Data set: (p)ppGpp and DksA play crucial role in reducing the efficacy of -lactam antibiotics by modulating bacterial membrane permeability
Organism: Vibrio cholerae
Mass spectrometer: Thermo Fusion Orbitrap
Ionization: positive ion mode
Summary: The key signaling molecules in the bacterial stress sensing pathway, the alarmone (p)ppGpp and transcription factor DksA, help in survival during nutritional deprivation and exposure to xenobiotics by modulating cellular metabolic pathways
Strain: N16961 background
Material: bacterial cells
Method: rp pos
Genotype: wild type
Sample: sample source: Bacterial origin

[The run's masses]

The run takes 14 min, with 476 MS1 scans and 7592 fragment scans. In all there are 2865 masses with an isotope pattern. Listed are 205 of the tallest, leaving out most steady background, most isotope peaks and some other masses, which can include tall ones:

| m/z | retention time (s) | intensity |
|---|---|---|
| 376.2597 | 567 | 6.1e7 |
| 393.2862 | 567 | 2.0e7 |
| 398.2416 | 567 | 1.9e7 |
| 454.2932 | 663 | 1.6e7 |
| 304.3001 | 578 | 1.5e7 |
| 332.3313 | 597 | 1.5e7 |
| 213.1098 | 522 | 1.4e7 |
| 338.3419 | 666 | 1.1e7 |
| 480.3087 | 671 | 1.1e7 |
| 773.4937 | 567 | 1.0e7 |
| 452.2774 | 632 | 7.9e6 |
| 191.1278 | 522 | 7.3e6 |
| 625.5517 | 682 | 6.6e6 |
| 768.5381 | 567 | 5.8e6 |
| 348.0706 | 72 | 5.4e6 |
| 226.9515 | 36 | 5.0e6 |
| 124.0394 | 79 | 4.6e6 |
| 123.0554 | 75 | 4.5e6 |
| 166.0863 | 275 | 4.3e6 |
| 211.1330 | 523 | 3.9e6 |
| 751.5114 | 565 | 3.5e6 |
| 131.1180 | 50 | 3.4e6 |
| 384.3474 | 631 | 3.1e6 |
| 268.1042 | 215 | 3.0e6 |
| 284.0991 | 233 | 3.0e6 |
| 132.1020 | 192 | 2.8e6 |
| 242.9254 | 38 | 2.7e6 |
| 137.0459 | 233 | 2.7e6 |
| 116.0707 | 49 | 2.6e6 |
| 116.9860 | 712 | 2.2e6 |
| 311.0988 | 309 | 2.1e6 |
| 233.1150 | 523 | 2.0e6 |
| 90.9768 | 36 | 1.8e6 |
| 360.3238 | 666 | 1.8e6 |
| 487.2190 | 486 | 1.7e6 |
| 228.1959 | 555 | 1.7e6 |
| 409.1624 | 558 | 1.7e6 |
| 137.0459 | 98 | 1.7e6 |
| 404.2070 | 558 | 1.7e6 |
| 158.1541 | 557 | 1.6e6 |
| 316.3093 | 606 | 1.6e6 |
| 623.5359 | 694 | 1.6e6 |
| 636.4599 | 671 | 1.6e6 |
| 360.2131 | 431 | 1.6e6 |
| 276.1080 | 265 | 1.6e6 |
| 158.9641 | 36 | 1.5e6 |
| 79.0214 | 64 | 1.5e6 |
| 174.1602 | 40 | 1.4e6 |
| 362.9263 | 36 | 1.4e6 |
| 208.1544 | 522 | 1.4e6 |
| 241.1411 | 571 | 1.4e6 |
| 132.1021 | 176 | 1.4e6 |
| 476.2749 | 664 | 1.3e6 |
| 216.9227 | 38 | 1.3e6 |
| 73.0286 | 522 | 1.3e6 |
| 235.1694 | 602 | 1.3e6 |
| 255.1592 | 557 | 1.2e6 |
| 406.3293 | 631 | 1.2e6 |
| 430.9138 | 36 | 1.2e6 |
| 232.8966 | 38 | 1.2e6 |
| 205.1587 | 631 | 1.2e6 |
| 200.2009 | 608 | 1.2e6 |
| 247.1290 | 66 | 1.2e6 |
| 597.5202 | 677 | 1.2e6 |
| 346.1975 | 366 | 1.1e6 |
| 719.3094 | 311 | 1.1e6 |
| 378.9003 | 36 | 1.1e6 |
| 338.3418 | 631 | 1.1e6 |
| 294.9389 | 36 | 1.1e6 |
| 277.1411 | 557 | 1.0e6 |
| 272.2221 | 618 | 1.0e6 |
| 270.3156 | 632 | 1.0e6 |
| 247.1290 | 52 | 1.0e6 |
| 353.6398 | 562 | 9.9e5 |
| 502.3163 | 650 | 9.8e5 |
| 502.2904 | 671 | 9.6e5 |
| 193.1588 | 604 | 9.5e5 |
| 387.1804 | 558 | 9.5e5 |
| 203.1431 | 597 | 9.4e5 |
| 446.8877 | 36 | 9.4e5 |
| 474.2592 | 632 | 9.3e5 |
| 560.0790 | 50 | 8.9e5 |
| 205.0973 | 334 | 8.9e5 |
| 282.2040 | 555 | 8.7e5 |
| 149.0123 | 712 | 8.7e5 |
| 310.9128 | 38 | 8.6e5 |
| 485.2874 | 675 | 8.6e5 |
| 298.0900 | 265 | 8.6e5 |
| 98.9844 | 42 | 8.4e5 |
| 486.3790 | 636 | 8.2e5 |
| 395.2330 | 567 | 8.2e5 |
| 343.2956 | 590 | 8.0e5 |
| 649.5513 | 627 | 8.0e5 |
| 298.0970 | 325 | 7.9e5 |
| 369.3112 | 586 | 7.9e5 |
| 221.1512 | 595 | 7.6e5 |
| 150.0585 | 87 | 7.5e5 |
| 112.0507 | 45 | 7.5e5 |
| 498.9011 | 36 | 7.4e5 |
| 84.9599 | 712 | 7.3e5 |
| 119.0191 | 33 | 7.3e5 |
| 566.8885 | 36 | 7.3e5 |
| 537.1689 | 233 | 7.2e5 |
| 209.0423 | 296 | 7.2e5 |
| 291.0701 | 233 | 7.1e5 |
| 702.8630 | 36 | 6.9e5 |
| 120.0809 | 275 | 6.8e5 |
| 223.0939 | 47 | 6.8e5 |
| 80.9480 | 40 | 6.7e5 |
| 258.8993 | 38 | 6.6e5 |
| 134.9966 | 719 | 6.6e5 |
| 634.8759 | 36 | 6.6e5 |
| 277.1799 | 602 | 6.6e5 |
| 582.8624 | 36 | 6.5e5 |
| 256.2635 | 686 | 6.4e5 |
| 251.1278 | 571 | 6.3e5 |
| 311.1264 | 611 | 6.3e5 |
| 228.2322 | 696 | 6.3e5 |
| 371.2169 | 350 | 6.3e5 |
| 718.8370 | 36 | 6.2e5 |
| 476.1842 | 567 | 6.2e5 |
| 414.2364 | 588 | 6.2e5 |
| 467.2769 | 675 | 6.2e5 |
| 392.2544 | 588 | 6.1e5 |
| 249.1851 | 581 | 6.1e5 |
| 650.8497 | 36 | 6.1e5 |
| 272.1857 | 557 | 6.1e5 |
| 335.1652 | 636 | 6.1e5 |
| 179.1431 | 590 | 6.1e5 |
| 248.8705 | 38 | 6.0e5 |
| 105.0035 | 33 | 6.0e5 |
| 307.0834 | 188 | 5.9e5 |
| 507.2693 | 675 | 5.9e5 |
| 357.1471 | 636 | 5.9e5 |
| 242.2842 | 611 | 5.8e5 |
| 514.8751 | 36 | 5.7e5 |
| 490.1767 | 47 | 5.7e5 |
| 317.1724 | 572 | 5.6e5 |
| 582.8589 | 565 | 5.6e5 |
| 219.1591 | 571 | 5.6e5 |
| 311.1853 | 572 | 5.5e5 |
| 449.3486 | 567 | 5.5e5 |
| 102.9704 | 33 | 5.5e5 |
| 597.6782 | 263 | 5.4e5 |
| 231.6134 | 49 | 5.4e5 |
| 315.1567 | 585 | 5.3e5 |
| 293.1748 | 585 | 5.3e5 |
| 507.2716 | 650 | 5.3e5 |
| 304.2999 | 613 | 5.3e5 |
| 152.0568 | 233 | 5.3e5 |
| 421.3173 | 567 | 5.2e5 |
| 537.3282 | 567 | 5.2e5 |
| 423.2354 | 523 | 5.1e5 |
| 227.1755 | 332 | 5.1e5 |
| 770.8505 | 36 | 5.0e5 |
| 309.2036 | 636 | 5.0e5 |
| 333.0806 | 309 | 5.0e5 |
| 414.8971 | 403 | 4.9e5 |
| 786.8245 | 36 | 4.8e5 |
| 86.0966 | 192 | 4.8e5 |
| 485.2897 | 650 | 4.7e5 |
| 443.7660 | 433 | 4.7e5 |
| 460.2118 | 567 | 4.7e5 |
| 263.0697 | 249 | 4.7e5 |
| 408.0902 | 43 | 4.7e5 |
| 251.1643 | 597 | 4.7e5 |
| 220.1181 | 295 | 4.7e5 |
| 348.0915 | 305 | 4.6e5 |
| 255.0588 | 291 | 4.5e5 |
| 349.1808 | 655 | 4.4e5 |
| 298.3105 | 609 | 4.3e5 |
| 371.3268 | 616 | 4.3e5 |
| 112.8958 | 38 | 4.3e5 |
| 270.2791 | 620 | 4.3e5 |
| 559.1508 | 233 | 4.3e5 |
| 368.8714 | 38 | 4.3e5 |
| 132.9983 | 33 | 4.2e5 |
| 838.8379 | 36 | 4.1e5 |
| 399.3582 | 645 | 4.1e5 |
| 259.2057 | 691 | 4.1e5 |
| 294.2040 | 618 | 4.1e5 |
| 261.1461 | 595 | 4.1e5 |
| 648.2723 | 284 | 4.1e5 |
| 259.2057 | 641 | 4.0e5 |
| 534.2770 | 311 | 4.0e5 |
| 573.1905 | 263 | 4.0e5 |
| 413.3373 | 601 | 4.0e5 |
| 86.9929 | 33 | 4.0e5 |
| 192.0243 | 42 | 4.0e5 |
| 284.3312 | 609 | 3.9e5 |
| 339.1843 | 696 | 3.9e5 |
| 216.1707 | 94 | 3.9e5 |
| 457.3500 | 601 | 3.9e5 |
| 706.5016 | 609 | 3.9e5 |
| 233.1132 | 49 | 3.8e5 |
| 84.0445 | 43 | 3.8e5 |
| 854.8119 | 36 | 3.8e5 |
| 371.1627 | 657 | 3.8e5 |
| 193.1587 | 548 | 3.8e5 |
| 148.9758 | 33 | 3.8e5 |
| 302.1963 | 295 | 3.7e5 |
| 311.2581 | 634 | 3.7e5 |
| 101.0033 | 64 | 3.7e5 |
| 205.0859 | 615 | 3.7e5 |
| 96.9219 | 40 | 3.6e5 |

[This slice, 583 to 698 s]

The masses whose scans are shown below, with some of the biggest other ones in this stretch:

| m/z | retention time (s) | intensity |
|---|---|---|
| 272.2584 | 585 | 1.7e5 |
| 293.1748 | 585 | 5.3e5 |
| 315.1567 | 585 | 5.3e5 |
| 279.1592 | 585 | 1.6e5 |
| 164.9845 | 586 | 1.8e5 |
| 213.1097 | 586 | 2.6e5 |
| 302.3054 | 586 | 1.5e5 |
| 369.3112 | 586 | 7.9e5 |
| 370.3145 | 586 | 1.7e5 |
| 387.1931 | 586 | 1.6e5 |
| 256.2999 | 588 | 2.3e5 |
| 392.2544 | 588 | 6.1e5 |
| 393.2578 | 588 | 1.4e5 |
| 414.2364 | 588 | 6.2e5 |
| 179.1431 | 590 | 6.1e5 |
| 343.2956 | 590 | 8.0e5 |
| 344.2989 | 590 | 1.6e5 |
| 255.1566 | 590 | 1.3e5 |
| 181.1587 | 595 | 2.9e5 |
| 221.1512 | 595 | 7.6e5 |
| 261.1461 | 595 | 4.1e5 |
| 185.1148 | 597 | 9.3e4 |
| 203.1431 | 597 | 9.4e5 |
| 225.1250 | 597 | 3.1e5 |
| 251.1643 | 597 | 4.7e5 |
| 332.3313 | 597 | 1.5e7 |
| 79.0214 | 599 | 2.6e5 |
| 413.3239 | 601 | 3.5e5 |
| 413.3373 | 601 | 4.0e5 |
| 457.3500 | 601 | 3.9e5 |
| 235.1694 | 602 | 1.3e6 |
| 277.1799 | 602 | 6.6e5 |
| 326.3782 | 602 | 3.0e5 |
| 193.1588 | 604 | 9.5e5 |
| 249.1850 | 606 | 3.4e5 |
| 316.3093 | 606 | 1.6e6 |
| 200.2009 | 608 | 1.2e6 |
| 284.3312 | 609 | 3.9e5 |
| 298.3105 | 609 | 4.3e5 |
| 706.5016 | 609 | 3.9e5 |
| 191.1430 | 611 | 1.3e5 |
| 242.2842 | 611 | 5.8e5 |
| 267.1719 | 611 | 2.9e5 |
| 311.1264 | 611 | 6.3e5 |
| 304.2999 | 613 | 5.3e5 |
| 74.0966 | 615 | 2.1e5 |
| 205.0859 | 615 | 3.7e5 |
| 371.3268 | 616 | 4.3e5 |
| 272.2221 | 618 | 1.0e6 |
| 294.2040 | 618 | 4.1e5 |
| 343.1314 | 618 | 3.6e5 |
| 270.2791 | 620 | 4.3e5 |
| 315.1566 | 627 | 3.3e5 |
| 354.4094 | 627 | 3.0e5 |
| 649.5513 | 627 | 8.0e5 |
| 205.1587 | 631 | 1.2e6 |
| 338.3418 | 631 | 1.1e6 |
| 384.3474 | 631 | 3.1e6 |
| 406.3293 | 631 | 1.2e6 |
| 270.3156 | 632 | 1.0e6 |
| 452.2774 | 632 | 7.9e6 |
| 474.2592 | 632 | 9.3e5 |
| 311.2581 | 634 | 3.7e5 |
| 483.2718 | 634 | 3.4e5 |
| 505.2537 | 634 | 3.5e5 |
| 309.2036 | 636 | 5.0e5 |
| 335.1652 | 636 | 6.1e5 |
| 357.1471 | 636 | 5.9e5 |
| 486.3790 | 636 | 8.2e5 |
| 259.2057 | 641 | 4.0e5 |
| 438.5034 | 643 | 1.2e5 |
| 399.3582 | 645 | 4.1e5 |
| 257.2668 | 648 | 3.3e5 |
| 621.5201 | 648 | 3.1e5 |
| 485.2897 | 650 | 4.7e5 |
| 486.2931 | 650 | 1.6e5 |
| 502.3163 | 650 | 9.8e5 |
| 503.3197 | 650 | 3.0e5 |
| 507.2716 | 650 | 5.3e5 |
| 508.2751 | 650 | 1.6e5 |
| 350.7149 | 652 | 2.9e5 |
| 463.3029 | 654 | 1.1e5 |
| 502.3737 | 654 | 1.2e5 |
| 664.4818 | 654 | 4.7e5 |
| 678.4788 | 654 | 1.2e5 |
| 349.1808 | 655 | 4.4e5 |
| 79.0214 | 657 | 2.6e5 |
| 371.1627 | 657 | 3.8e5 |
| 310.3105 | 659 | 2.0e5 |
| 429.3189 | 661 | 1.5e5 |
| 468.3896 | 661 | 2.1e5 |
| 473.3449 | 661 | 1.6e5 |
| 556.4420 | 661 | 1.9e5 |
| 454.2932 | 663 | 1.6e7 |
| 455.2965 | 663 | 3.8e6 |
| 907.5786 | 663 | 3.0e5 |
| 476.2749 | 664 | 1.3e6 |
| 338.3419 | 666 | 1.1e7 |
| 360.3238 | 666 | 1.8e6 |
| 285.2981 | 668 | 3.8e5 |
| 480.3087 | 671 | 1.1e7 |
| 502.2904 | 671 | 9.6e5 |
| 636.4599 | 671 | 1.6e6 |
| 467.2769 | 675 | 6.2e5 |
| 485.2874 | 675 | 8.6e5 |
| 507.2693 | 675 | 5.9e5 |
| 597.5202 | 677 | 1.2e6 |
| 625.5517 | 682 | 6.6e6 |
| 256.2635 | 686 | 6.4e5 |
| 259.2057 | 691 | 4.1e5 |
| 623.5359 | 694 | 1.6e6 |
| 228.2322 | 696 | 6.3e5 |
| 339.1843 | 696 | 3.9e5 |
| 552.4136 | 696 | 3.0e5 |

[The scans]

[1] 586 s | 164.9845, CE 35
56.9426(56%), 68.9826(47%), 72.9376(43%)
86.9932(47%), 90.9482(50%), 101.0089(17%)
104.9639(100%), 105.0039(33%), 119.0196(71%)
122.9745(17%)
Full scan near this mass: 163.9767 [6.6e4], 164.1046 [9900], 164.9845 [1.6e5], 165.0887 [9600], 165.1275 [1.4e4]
Likely inorganic or metal-containing ion. Estimated probability 0.80.

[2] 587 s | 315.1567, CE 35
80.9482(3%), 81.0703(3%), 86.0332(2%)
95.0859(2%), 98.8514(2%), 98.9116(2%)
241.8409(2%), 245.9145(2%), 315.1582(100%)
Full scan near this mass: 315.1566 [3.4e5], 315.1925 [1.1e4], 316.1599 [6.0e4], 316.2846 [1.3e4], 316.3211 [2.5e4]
The ion is C17H24NaO4+. This ion alone may not settle the call.

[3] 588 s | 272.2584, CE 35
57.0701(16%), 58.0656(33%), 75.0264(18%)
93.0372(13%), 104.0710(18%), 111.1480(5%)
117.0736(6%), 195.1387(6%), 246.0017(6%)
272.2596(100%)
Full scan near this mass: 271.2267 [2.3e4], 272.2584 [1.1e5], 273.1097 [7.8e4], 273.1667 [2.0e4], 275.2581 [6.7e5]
[M+H]+ of C16H33NO2; probably 2-(Dodecyldimethylammonio)acetate, CCCCCCCCCCCC[N+](C)(C)CC(=O)[O-] or a near isomer. Estimated probability 0.72. Class: Carboxylic acids and derivatives.
Fragment ions: 57.0701 = C4H9+; 58.0656 = C3H8N+; 104.0710 = C4H10NO2+; 272.2596 = C16H34NO2+ precursor

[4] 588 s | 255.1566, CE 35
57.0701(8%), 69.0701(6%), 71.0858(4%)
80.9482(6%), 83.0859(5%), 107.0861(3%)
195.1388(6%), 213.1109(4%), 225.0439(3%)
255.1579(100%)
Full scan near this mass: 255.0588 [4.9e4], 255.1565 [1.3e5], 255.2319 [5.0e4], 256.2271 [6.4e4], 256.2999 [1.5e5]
Tentative composition C12H24NaO4+. This ion alone may not settle the call. Estimated probability 0.85. The spectrum may be mixed.
Fragment ions: 57.0701 = C4H9+; 69.0701 = C5H9+; 71.0858 = C5H11+; 83.0859 = C6H11+; 107.0861 = C8H11+; 195.1388 = C12H19O2+; 213.1109 = C9H18NaO4+ (C3H6 lost); 255.1579 = C12H24NaO4+ precursor

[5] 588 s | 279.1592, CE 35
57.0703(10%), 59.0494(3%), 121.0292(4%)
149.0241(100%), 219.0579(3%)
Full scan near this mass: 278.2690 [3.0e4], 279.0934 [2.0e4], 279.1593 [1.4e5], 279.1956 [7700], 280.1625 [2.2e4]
[M+H]+ of C16H22O4; probably Dibutyl phthalate, CCCCOC(=O)c1ccccc1C(=O)OCCCC or a near isomer. Estimated probability 0.82. Class: Benzene and substituted derivatives.
Fragment ions: 57.0703 = C4H9+; 121.0292 = C7H5O2+; 149.0241 = C8H5O3+

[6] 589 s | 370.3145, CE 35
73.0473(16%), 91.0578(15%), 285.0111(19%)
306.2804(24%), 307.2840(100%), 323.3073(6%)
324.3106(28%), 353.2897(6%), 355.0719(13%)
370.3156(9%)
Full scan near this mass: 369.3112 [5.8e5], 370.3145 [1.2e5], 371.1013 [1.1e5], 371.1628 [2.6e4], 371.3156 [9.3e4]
The ion is C21H41N2O3+. The selected precursor is its M+1 isotope peak.

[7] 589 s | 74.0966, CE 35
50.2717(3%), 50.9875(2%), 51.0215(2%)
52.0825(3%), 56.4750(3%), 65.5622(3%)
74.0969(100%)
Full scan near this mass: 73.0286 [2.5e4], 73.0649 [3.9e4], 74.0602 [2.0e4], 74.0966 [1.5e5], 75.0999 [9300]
Tentative composition C4H12N+.

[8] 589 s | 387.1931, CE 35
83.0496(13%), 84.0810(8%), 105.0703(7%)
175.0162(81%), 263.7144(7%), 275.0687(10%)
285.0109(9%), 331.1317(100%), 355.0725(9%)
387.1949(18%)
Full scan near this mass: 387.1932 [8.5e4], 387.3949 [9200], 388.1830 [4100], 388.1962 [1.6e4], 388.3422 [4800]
Tentative composition C21H27N2O5+. This scan alone may not settle the call. Estimated probability 0.74.
Fragment ions: 83.0496 = C5H7O+; 84.0810 = C5H10N+; 105.0703 = C8H9+; 275.0687 = C13H11N2O5+; 331.1317 = C17H19N2O5+ (C4H8 lost); 387.1949 = C21H27N2O5+ precursor

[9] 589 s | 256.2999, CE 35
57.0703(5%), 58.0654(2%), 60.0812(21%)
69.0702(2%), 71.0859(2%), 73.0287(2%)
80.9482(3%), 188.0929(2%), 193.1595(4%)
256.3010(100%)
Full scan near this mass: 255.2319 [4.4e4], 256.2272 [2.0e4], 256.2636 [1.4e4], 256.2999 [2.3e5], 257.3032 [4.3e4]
[M]+ of C17H38N; probably Trimethyltetradecylammonium, CCCCCCCCCCCCCC[N+](C)(C)C or a near isomer. Estimated probability 0.89. Class: Organonitrogen compounds.
Fragment ions: 57.0703 = C4H9+; 58.0654 = C3H8N+; 60.0812 = C3H10N+; 69.0702 = C5H9+; 71.0859 = C5H11+; 256.3010 = C17H38N+ precursor

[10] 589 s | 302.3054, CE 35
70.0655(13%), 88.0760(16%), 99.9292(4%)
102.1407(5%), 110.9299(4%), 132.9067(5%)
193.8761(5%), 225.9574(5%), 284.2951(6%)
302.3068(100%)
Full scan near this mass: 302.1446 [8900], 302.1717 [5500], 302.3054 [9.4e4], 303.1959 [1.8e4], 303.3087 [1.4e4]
The ion is C18H40NO2+.

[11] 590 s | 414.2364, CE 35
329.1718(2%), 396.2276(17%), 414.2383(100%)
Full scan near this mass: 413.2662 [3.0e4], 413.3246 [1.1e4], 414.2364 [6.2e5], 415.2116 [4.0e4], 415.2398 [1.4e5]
Likely formula C21H33N3O4 ([M+Na]+, ion C21H33N3NaO4+). This ion alone may not settle the call. Estimated probability 0.70.
Fragment ions: 329.1718 = C16H24N3NaO3+•; 396.2276 = C21H31N3NaO3+ (H2O lost); 414.2383 = C21H33N3NaO4+ precursor

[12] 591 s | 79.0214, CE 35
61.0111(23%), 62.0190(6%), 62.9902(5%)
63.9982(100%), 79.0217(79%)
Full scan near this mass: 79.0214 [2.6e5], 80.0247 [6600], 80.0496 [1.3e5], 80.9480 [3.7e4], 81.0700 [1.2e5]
Likely Dimethyl sulfoxide, C[S+](C)[O-] (C2H6OS, [M+H]+). This scan alone may not settle the call. Estimated probability 0.84.
Possible structures for C2H6OS [M+H]+ (probability): Dimethyl sulfoxide, C[S+](C)[O-] 84%; not listed 16%
Fragment ions: 61.0111 = C2H5S+ (H2O lost); 62.9902 = CH3OS+ (CH4 lost); 79.0217 = C2H7OS+ precursor

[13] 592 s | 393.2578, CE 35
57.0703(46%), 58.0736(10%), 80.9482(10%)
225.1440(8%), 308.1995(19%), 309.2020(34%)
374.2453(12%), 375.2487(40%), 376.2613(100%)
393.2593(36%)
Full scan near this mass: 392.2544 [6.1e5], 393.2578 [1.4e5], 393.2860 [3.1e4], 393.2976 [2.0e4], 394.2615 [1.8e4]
Tentative composition C21H34N3O4+. The selected precursor is its M+1 isotope peak.

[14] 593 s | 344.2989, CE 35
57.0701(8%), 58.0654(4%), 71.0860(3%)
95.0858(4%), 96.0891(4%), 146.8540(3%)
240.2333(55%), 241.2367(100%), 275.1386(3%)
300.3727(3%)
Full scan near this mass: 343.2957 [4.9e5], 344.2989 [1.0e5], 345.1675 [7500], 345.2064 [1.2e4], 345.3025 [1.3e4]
The ion is C19H39N2O3+. The selected precursor is its M+1 isotope peak.

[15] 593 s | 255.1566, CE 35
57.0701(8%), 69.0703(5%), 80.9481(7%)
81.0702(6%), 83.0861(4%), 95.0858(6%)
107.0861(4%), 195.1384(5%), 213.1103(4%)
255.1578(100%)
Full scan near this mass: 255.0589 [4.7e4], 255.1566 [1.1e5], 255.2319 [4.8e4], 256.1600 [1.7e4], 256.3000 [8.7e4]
Tentative composition C12H24NaO4+. This ion alone may not settle the call. Estimated probability 0.85. The spectrum may be mixed.
Fragment ions: 57.0701 = C4H9+; 69.0703 = C5H9+; 81.0702 = C6H9+; 83.0861 = C6H11+; 95.0858 = C7H11+; 107.0861 = C8H11+; 195.1384 = C12H19O2+; 213.1103 = C9H18NaO4+ (C3H6 lost); 255.1578 = C12H24NaO4+ precursor

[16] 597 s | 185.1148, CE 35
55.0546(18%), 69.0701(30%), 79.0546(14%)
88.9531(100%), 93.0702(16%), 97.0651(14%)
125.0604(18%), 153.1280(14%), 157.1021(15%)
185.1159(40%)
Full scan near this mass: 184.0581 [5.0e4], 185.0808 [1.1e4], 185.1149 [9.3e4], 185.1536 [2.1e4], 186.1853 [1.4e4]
Tentative composition C8H18NaO3+.

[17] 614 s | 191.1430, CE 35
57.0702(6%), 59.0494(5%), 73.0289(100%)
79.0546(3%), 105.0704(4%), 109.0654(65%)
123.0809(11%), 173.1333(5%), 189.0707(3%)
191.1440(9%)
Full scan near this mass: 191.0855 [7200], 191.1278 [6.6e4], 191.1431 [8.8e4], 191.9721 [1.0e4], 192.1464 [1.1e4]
The ion is C13H19O+. Some main peaks are unassigned, so the spectrum may be mixed. The spectrum may be mixed.

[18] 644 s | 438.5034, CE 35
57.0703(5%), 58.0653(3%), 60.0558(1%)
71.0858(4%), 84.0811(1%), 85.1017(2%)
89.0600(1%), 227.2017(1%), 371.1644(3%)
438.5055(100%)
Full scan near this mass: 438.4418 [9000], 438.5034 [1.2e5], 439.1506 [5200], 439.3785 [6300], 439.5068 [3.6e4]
Tentative composition C30H64N+.

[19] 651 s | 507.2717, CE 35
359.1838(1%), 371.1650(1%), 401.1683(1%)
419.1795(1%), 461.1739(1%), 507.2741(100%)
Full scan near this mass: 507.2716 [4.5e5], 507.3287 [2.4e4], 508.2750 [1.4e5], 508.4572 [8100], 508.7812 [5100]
The ion is C29H40NaO6+. This ion alone may not settle the call.

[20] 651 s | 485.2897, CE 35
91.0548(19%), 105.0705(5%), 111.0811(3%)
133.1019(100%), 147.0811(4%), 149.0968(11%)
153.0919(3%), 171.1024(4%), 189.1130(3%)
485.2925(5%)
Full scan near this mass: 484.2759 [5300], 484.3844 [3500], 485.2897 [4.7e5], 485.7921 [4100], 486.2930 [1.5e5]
Comes out with scan 19, and together they fit one molecule, C29H40O6, as [M+Na]+ there and [M+H]+ here. C29H40O6, [M+H]+: c1(CCC)ccc(C2OC(C(O)CO)C3OC(c4ccc(CCC)cc4)OC(CCC)C3O2)cc1 or an isomer (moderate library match). Class: Benzene and substituted derivatives.
Fragment ions: 91.0548 = C7H7+; 105.0705 = C8H9+; 111.0811 = C7H11O+; 133.1019 = C10H13+; 147.0811 = C10H11O+; 149.0968 = C10H13O+; 153.0919 = C9H13O2+; 485.2925 = C29H41O6+ precursor

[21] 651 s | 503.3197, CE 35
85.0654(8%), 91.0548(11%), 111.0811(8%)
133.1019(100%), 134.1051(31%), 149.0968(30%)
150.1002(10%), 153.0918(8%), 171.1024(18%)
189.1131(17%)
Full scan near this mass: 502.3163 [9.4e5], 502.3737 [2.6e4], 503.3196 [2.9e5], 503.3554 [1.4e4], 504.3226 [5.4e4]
Likely CCCc1ccc(C2OC(C(O)CO)C3OC(c4ccc(CCC)cc4)OC(CCC)C3O2)cc1 (C29H40O6, [M+NH4]+). Estimated probability 0.75. Class: Benzene and substituted derivatives. The selected precursor is its M+1 isotope peak.

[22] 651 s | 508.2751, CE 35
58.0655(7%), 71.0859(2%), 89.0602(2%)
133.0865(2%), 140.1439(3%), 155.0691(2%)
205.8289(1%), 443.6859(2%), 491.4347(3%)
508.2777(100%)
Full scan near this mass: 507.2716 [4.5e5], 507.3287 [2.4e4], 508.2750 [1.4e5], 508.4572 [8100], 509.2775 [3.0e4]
By mass alone: 140.1439 C9H18N+, 133.0865 C6H13O3+, 89.0602 C4H9O2+, 71.0859 C5H11+, 58.0655 C3H8N+. Often a marker: 133.0865 (polyethylene glycol unit), 89.0602 (polyethylene glycol unit); isomers are possible.

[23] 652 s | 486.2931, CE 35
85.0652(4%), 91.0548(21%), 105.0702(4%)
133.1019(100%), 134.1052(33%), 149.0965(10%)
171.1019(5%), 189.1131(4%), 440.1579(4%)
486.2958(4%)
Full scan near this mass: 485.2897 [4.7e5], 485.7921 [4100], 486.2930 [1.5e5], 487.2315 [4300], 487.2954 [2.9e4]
A weak lead: LPG 16:0, C22H45O9P, [M+H]+. The selected precursor is its M+1 isotope peak. Estimated probability 0.57.

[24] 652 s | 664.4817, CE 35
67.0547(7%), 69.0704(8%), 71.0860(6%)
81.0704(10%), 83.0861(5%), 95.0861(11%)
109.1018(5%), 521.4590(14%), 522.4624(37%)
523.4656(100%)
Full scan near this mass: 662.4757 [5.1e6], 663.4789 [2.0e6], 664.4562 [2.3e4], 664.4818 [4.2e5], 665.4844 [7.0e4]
Losses from the precursor: C2H8NO4P to 523.4656. By mass alone: 109.1018 C8H13+, 95.0861 C7H11+, 83.0861 C6H11+, 81.0704 C6H9+, 71.0860 C5H11+, 69.0704 C5H9+, 67.0547 C5H7+.

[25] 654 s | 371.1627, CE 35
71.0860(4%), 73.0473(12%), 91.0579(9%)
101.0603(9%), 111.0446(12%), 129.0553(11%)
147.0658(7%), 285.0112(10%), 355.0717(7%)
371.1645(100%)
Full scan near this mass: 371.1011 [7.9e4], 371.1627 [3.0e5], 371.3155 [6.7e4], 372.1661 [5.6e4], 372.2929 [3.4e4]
Probably not a sample metabolite as such: magnesium adduct ion, MgC10H27N4O9+. Estimated probability 0.95.

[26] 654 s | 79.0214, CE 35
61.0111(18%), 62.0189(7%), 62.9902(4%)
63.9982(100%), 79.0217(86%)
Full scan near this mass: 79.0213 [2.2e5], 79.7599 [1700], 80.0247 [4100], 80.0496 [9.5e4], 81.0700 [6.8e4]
Dimethyl sulfoxide, C[S+](C)[O-]; C2H6OS, [M+H]+. No standard was run. Estimated probability 0.90.
Possible structures for C2H6OS [M+H]+ (probability): Dimethyl sulfoxide, C[S+](C)[O-] 90%; not listed 10%
Fragment ions: 61.0111 = C2H5S+ (H2O lost); 79.0217 = C2H7OS+ precursor

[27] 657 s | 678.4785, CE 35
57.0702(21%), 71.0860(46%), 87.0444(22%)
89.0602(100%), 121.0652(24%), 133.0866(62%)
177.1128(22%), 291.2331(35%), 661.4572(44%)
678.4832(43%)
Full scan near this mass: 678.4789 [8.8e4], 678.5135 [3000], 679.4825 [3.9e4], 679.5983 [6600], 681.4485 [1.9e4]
Likely formula C35H64O11 ([M+NH4]+, ion C35H68NO11+). Estimated probability 0.94. Class: Phenol ethers.
Possible structures for C35H64O11 [M+NH4]+ (probability): CCCCCCCCCc1ccc(OCCOCCOCCOCCOCCOCCOCCOCCOCCOCCO)cc1 29%; CCCCCCC(C)(C)c1ccc(OCCOCCOCCOCCOCCOCCOCCOCCOCCOCCO)cc1 14%; CC(C)C(C)CC(C)(C)c1ccc(OCCOCCOCCOCCOCCOCCOCCOCCOCCOCCO)cc1 6%; CC(C)CCCCCCc1ccc(OCCOCCOCCOCCOCCOCCOCCOCCOCCOCCO)cc1 3%; not listed 48%
Fragment ions: 57.0702 = C4H9+; 71.0860 = C5H11+; 87.0444 = C4H7O2+; 89.0602 = C4H9O2+; 121.0652 = C8H9O+; 133.0866 = C6H13O3+; 177.1128 = C8H17O4+; 291.2331 = C19H31O2+; 661.4572 = C35H65O11+ (NH3 lost); 678.4832 = C35H68NO11+ precursor

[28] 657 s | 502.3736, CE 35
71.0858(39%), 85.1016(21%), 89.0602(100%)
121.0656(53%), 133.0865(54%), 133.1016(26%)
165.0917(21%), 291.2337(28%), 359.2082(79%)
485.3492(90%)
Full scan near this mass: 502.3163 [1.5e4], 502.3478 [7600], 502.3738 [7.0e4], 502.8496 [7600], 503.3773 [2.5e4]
Likely formula C27H48O7 ([M+NH4]+, ion C27H52NO7+). Estimated probability 0.94. Class: Benzene and substituted derivatives.
Possible structures for C27H48O7 [M+NH4]+ (probability): CCCCCCC(C)(C)c1ccc(OCCOCCOCCOCCOCCOCCO)cc1 21%; CCCCCCCCCc1ccc(OCCOCCOCCOCCOCCOCCO)cc1 14%; not listed 65%
Fragment ions: 71.0858 = C5H11+; 85.1016 = C6H13+; 121.0656 = C8H9O+; 133.1016 = C10H13+; 165.0917 = C10H13O2+; 359.2082 = C18H31O7+; 485.3492 = C27H49O7+ (NH3 lost)

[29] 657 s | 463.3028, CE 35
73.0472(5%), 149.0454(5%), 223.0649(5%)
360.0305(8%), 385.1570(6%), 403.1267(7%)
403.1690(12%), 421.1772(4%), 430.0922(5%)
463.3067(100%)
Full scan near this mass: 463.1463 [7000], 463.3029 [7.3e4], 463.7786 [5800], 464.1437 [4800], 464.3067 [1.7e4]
By mass alone: 149.0454 C5H9O5+.

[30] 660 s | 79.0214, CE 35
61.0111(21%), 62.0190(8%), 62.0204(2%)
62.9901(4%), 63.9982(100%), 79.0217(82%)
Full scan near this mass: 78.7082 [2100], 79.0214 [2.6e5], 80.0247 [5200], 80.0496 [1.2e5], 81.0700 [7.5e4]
Likely Dimethyl sulfoxide, C[S+](C)[O-] (C2H6OS, [M+H]+). This scan alone may not settle the call. Estimated probability 0.84.
Possible structures for C2H6OS [M+H]+ (probability): Dimethyl sulfoxide, C[S+](C)[O-] 84%; not listed 16%
Fragment ions: 61.0111 = C2H5S+ (H2O lost); 79.0217 = C2H7OS+ precursor

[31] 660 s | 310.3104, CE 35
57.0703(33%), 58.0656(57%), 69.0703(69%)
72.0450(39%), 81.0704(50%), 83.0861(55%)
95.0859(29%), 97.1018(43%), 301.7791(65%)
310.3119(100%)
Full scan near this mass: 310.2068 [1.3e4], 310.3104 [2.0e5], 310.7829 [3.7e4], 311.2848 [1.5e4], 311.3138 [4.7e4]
A weak lead: FA 20:1 amide, C20H39NO, [M+H]+. Estimated probability 0.51.
Fragment ions: 57.0703 = C4H9+; 58.0656 = C3H8N+; 69.0703 = C5H9+; 72.0450 = C3H6NO+; 81.0704 = C6H9+; 83.0861 = C6H11+; 95.0859 = C7H11+; 97.1018 = C7H13+; 310.3119 = C20H40NO+ precursor

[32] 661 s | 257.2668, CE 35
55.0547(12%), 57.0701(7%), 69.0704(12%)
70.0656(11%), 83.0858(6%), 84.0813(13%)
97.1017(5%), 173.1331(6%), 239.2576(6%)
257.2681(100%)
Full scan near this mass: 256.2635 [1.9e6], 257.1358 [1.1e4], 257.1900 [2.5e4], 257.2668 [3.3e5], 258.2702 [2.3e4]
[M+H]+ of C16H33NO; a weak lead is N-tetradecylacetamide, CCCCCCCCCCCCCCNC(C)=O or something close to it. The selected precursor is its M+1 isotope peak. Estimated probability 0.68.

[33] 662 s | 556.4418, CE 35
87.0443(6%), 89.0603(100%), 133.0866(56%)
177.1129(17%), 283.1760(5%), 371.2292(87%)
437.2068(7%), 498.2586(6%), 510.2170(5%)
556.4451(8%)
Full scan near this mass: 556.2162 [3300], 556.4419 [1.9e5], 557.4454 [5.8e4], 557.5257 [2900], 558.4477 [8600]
[M+NH4]+ of C28H58O9; probably Octaethylene glycol monododecyl ether, CCCCCCCCCCCCOCCOCCOCCOCCOCCOCCOCCOCCO or a near isomer. Estimated probability 0.73. Class: Organooxygen compounds.
Fragment ions: 87.0443 = C4H7O2+; 89.0603 = C4H9O2+; 133.0866 = C6H13O3+; 177.1129 = C8H17O4+; 283.1760 = C12H27O7+; 371.2292 = C16H35O9+; 556.4451 = C28H62NO9+ precursor

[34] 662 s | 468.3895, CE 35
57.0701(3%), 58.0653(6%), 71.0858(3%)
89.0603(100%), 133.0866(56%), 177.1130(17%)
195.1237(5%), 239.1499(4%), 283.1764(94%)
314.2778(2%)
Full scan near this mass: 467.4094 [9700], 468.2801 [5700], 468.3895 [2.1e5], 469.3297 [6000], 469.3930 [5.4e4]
Likely formula C24H50O7 ([M+NH4]+, ion C24H54NO7+). Estimated probability 0.84. Class: Organooxygen compounds.
Possible structures for C24H50O7 [M+NH4]+ (probability): Hexaethylene glycol monododecyl ether, CCCCCCCCCCCCOCCOCCOCCOCCOCCOCCO 38%; CCCCCCCCCCC(C)OCCOCCOCCOCCOCCOCCO (in silico) 5%; not listed 57%
Fragment ions: 195.1237 = C8H19O5+; 283.1764 = C12H27O7+

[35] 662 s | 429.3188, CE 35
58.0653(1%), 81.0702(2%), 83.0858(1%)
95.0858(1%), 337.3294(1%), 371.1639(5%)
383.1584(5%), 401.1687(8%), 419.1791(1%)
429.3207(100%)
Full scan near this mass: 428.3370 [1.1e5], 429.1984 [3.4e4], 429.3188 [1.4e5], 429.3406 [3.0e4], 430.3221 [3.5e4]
The ion is C22H46NaO6+. This ion alone may not settle the call.

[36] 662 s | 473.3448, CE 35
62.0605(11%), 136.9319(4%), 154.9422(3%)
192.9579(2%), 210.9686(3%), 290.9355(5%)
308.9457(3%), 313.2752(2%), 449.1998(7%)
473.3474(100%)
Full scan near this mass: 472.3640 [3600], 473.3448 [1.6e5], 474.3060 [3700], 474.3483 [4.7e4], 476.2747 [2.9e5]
Comes out with scan 34, and together they fit one molecule, C24H50O7, as [M+NH4]+ there and [M+Na]+ here. That would make the ion C24H50NaO7+.

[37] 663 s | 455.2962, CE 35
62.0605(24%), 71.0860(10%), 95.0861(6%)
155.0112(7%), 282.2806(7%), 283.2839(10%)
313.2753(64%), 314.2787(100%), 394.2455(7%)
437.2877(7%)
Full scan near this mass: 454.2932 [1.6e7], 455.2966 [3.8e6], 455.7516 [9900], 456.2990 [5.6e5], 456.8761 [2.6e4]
The ion is C21H45NO7P+. The selected precursor is its M+1 isotope peak.

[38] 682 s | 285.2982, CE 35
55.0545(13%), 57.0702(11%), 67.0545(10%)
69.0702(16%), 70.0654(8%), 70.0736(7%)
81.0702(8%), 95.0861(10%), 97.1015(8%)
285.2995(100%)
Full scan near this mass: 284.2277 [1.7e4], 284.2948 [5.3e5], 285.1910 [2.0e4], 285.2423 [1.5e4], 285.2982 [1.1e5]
The ion is C18H38NO+. The selected precursor is its M+1 isotope peak. Estimated probability 0.93.

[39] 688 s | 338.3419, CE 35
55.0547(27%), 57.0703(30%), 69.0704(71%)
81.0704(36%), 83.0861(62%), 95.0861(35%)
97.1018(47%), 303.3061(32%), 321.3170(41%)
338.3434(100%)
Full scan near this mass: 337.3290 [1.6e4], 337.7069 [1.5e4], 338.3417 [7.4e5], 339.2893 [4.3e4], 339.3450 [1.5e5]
The ion is C22H44NO+. Estimated probability 1.00. Class: Fatty Acyls.
Fragment ions: 55.0547 = C4H7+; 57.0703 = C4H9+; 69.0704 = C5H9+; 81.0704 = C6H9+; 83.0861 = C6H11+; 95.0861 = C7H11+; 97.1018 = C7H13+; 303.3061 = C22H39+ (H2O + NH3 lost); 321.3170 = C22H41O+ (NH3 lost); 338.3434 = C22H44NO+ precursor

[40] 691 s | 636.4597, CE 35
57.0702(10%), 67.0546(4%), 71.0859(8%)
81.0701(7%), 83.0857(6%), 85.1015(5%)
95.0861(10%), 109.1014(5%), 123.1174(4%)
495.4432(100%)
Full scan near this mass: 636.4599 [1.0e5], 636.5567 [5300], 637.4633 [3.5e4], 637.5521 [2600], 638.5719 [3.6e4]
Fragments are those of a phosphatidylethanolamine. Mass fits PE 28:0, C33H66NO8P, as [M+H]+.
Fragment ions: 57.0702 = C4H9+; 71.0859 = C5H11+; 81.0701 = C6H9+; 83.0857 = C6H11+; 85.1015 = C6H13+; 95.0861 = C7H11+; 109.1014 = C8H13+; 495.4432 = C31H59O4+

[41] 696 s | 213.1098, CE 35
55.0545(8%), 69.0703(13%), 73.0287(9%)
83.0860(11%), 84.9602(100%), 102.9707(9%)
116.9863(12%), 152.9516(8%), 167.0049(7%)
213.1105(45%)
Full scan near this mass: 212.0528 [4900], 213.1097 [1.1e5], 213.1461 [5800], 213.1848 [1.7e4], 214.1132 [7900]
By mass alone: 83.0860 C6H11+, 73.0287 C3H5O2+, 69.0703 C5H9+, 55.0545 C4H7+.

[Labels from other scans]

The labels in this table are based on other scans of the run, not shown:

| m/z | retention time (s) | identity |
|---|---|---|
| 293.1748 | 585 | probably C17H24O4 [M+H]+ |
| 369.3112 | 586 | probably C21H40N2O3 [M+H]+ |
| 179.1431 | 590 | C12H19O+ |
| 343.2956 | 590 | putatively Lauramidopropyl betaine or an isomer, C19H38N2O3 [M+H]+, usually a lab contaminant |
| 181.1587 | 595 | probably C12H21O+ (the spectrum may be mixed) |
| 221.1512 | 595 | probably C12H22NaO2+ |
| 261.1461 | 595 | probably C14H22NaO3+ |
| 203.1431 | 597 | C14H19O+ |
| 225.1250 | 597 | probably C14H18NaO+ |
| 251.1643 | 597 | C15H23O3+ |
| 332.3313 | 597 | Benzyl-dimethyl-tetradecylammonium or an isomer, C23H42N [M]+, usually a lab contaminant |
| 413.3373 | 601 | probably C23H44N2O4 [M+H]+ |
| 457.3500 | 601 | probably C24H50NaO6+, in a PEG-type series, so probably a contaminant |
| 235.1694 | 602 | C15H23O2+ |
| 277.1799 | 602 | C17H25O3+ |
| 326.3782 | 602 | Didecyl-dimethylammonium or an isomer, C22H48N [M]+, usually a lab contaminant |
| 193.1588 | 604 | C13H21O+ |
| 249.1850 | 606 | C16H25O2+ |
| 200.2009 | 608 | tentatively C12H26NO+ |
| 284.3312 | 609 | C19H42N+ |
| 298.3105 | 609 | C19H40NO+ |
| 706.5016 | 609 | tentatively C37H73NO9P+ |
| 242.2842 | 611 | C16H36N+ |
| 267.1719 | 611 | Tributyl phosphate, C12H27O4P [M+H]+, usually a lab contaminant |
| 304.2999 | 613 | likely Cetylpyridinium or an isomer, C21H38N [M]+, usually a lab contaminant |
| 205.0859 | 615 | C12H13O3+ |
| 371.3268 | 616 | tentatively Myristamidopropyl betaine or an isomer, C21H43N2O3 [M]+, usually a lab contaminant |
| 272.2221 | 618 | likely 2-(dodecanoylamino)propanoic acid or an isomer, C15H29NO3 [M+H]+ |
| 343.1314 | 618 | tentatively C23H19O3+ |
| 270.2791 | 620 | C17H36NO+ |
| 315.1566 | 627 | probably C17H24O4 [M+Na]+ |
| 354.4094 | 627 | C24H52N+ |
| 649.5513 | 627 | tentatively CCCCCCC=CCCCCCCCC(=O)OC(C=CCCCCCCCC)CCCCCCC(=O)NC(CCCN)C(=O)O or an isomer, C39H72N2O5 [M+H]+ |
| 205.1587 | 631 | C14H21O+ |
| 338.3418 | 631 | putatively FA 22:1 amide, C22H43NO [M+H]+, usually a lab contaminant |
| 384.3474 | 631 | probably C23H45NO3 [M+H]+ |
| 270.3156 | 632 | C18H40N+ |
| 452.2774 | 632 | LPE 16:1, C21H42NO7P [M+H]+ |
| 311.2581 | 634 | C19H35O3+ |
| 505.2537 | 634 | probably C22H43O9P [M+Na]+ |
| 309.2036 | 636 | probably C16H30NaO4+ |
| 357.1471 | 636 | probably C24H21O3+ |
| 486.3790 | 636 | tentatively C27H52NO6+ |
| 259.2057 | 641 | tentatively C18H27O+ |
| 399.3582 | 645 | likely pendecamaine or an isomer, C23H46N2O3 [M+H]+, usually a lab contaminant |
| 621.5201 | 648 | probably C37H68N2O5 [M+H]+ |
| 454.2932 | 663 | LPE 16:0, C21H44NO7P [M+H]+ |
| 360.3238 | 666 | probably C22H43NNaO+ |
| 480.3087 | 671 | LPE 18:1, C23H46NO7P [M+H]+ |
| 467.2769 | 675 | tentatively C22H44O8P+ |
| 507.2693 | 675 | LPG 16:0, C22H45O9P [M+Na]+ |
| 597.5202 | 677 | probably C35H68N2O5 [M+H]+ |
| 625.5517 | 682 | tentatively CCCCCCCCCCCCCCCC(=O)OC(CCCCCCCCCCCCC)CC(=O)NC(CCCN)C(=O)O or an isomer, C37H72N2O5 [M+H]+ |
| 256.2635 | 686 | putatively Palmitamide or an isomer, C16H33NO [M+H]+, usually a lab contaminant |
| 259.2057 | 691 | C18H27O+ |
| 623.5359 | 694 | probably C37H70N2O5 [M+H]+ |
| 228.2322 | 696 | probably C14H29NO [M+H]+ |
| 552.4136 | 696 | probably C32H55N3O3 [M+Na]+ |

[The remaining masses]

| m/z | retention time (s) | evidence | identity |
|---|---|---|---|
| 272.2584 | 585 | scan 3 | likely 2-(Dodecyldimethylammonio)acetate or an isomer, C16H33NO2 [M+H]+, usually a lab contaminant |
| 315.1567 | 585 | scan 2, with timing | probably [M+Na]+ of the molecule that gives 293.1748 (C17H24O4) |
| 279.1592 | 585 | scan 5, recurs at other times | likely Dibutyl phthalate or an isomer, C16H22O4 [M+H]+, usually a lab contaminant (perhaps background, or a peak's tail) |
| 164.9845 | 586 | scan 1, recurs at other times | probably an inorganic or metal-containing ion (perhaps background, or a peak's tail) |
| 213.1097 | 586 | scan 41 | not assigned |
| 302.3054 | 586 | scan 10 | probably C18H40NO2+ |
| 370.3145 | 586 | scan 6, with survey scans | probably an isotope peak of 369.3112 |
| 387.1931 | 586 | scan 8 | tentatively C21H27N2O5+ |
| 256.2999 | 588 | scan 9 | likely Trimethyltetradecylammonium or an isomer, C17H38N [M]+, usually a lab contaminant |
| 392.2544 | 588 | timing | probably [M+H]+ of the molecule that gives 414.2364 (C21H33N3O4) |
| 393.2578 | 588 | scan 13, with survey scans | probably an isotope peak of 392.2544 |
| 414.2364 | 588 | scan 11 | probably C21H33N3O4 [M+Na]+ |
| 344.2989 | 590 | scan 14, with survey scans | probably an isotope peak of 343.2956 |
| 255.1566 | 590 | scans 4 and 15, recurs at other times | tentatively C12H24NaO4+ (the spectrum may be mixed) (perhaps background, or a peak's tail) |
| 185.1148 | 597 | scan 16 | tentatively C8H18NaO3+ |
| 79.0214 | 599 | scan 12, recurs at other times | likely Dimethyl sulfoxide, C2H6OS [M+H]+, usually a lab contaminant (perhaps background, or a peak's tail) |
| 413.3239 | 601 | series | likely a PEG-type polymer or detergent, in a series 44.026 Da apart in neutral mass |
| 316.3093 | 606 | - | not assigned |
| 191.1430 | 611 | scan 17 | probably C13H19O+ (the spectrum may be mixed) |
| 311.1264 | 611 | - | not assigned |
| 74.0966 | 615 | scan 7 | tentatively C4H12N+ |
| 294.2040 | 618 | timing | probably [M+Na]+ of the molecule that gives 272.2221 (likely 2-(dodecanoylamino)propanoic acid or an isomer) |
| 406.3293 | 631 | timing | probably [M+Na]+ of the molecule that gives 384.3474 (C23H45NO3) |
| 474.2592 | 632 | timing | probably [M+Na]+ of the molecule that gives 452.2774 (LPE 16:1) |
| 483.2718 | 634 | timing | probably [M+H]+ of the molecule that gives 505.2537 (C22H43O9P) |
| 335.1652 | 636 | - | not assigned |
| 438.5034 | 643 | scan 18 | tentatively C30H64N+ |
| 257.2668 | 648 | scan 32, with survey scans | probably an isotope peak of 256.2635 |
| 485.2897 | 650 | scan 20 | tentatively CCCc1ccc(C2OC(C(O)CO)C3OC(c4ccc(CCC)cc4)OC(CCC)C3O2)cc1 or an isomer, C29H40O6 [M+H]+ |
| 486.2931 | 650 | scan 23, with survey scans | probably an isotope peak of 485.2897 |
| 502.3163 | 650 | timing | probably [M+NH4]+ of the molecule that gives 485.2897 (C29H40O6) |
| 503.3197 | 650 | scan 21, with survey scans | probably an isotope peak of 502.3163 |
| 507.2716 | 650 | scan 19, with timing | probably [M+Na]+ of the molecule that gives 485.2897 (C29H40O6) |
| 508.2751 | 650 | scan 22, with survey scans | probably an isotope peak of 507.2716 |
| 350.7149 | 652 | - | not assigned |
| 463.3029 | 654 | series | likely a PEG-type polymer or detergent, in a series 44.026 Da apart in neutral mass |
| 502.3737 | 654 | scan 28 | probably C27H48O7 [M+NH4]+, in a PEG-type series, so probably a contaminant |
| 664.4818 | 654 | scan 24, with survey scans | probably an isotope peak of 662.4758 |
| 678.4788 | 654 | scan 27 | probably C35H64O11 [M+NH4]+, in a PEG-type series, so probably a contaminant |
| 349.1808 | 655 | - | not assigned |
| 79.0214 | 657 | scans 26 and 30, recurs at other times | Dimethyl sulfoxide, C2H6OS [M+H]+, usually a lab contaminant (perhaps background, or a peak's tail) |
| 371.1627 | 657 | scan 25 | probably a magnesium adduct ion |
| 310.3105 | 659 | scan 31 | tentatively FA 20:1 amide, C20H39NO [M+H]+, usually a lab contaminant |
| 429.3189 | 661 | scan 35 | probably C22H46NaO6+, in a PEG-type series, so probably a contaminant |
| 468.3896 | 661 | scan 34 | probably C24H50O7 [M+NH4]+, in a PEG-type series, so probably a contaminant |
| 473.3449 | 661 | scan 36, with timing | probably [M+Na]+ of the molecule that gives 468.3896 (C24H50O7), in a PEG-type series, so probably a contaminant |
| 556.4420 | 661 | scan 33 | likely Octaethylene glycol monododecyl ether or an isomer, C28H58O9 [M+NH4]+, usually a lab contaminant |
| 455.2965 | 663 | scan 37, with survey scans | probably an isotope peak of 454.2932 |
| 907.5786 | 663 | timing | probably [2M+H]+ of the molecule that gives 454.2932 (LPE 16:0) |
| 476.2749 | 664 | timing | probably [M+Na]+ of the molecule that gives 454.2932 (LPE 16:0) |
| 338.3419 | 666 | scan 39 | C22H44NO+ |
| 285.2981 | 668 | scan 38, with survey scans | probably an isotope peak of 284.2949 |
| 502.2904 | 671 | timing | probably [M+Na]+ of the molecule that gives 480.3087 (LPE 18:1) |
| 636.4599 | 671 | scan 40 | PE 28:0, C33H66NO8P [M+H]+ |
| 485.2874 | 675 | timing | probably [M+H]+ of the molecule that gives 507.2693 (LPG 16:0) |
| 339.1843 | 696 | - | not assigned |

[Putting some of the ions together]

- At 585 s, 2 masses probably come from one molecule, C17H24O4: 293.1748 [M+H]+ and 315.1567 [M+Na]+.
- At 588 s, 2 masses probably come from one molecule, C21H33N3O4: 414.2364 [M+Na]+ and 392.2544 [M+H]+.
- At 618 s, 2 masses probably come from one molecule, likely 2-(dodecanoylamino)propanoic acid or an isomer (C15H29NO3): 272.2221 [M+H]+ and 294.2040 [M+Na]+.
- At 631 s, 2 masses probably come from one molecule, C23H45NO3: 384.3474 [M+H]+ and 406.3293 [M+Na]+.
- At 632 s, 2 masses probably come from one molecule, LPE 16:1 (C21H42NO7P): 452.2774 [M+H]+ and 474.2592 [M+Na]+.
- At 634 s, 2 masses probably come from one molecule, C22H43O9P: 505.2537 [M+Na]+ and 483.2718 [M+H]+.
- At 650 s, 3 masses probably come from one molecule, tentatively CCCc1ccc(C2OC(C(O)CO)C3OC(c4ccc(CCC)cc4)OC(CCC)C3O2)cc1 or an isomer (C29H40O6): 485.2897 [M+H]+, 507.2716 [M+Na]+ and 502.3163 [M+NH4]+.
- At 661 s, 2 masses probably come from one molecule, C24H50O7, in a PEG-type series, so probably a contaminant: 468.3896 [M+NH4]+ and 473.3449 [M+Na]+.
- At 663 s, 3 masses probably come from one molecule, LPE 16:0 (C21H44NO7P): 454.2932 [M+H]+, 476.2749 [M+Na]+ and 907.5786 [2M+H]+.
- At 671 s, 2 masses probably come from one molecule, LPE 18:1 (C23H46NO7P): 480.3087 [M+H]+ and 502.2904 [M+Na]+.
- At 675 s, 2 masses probably come from one molecule, LPG 16:0 (C22H45O9P): 507.2693 [M+Na]+ and 485.2874 [M+H]+.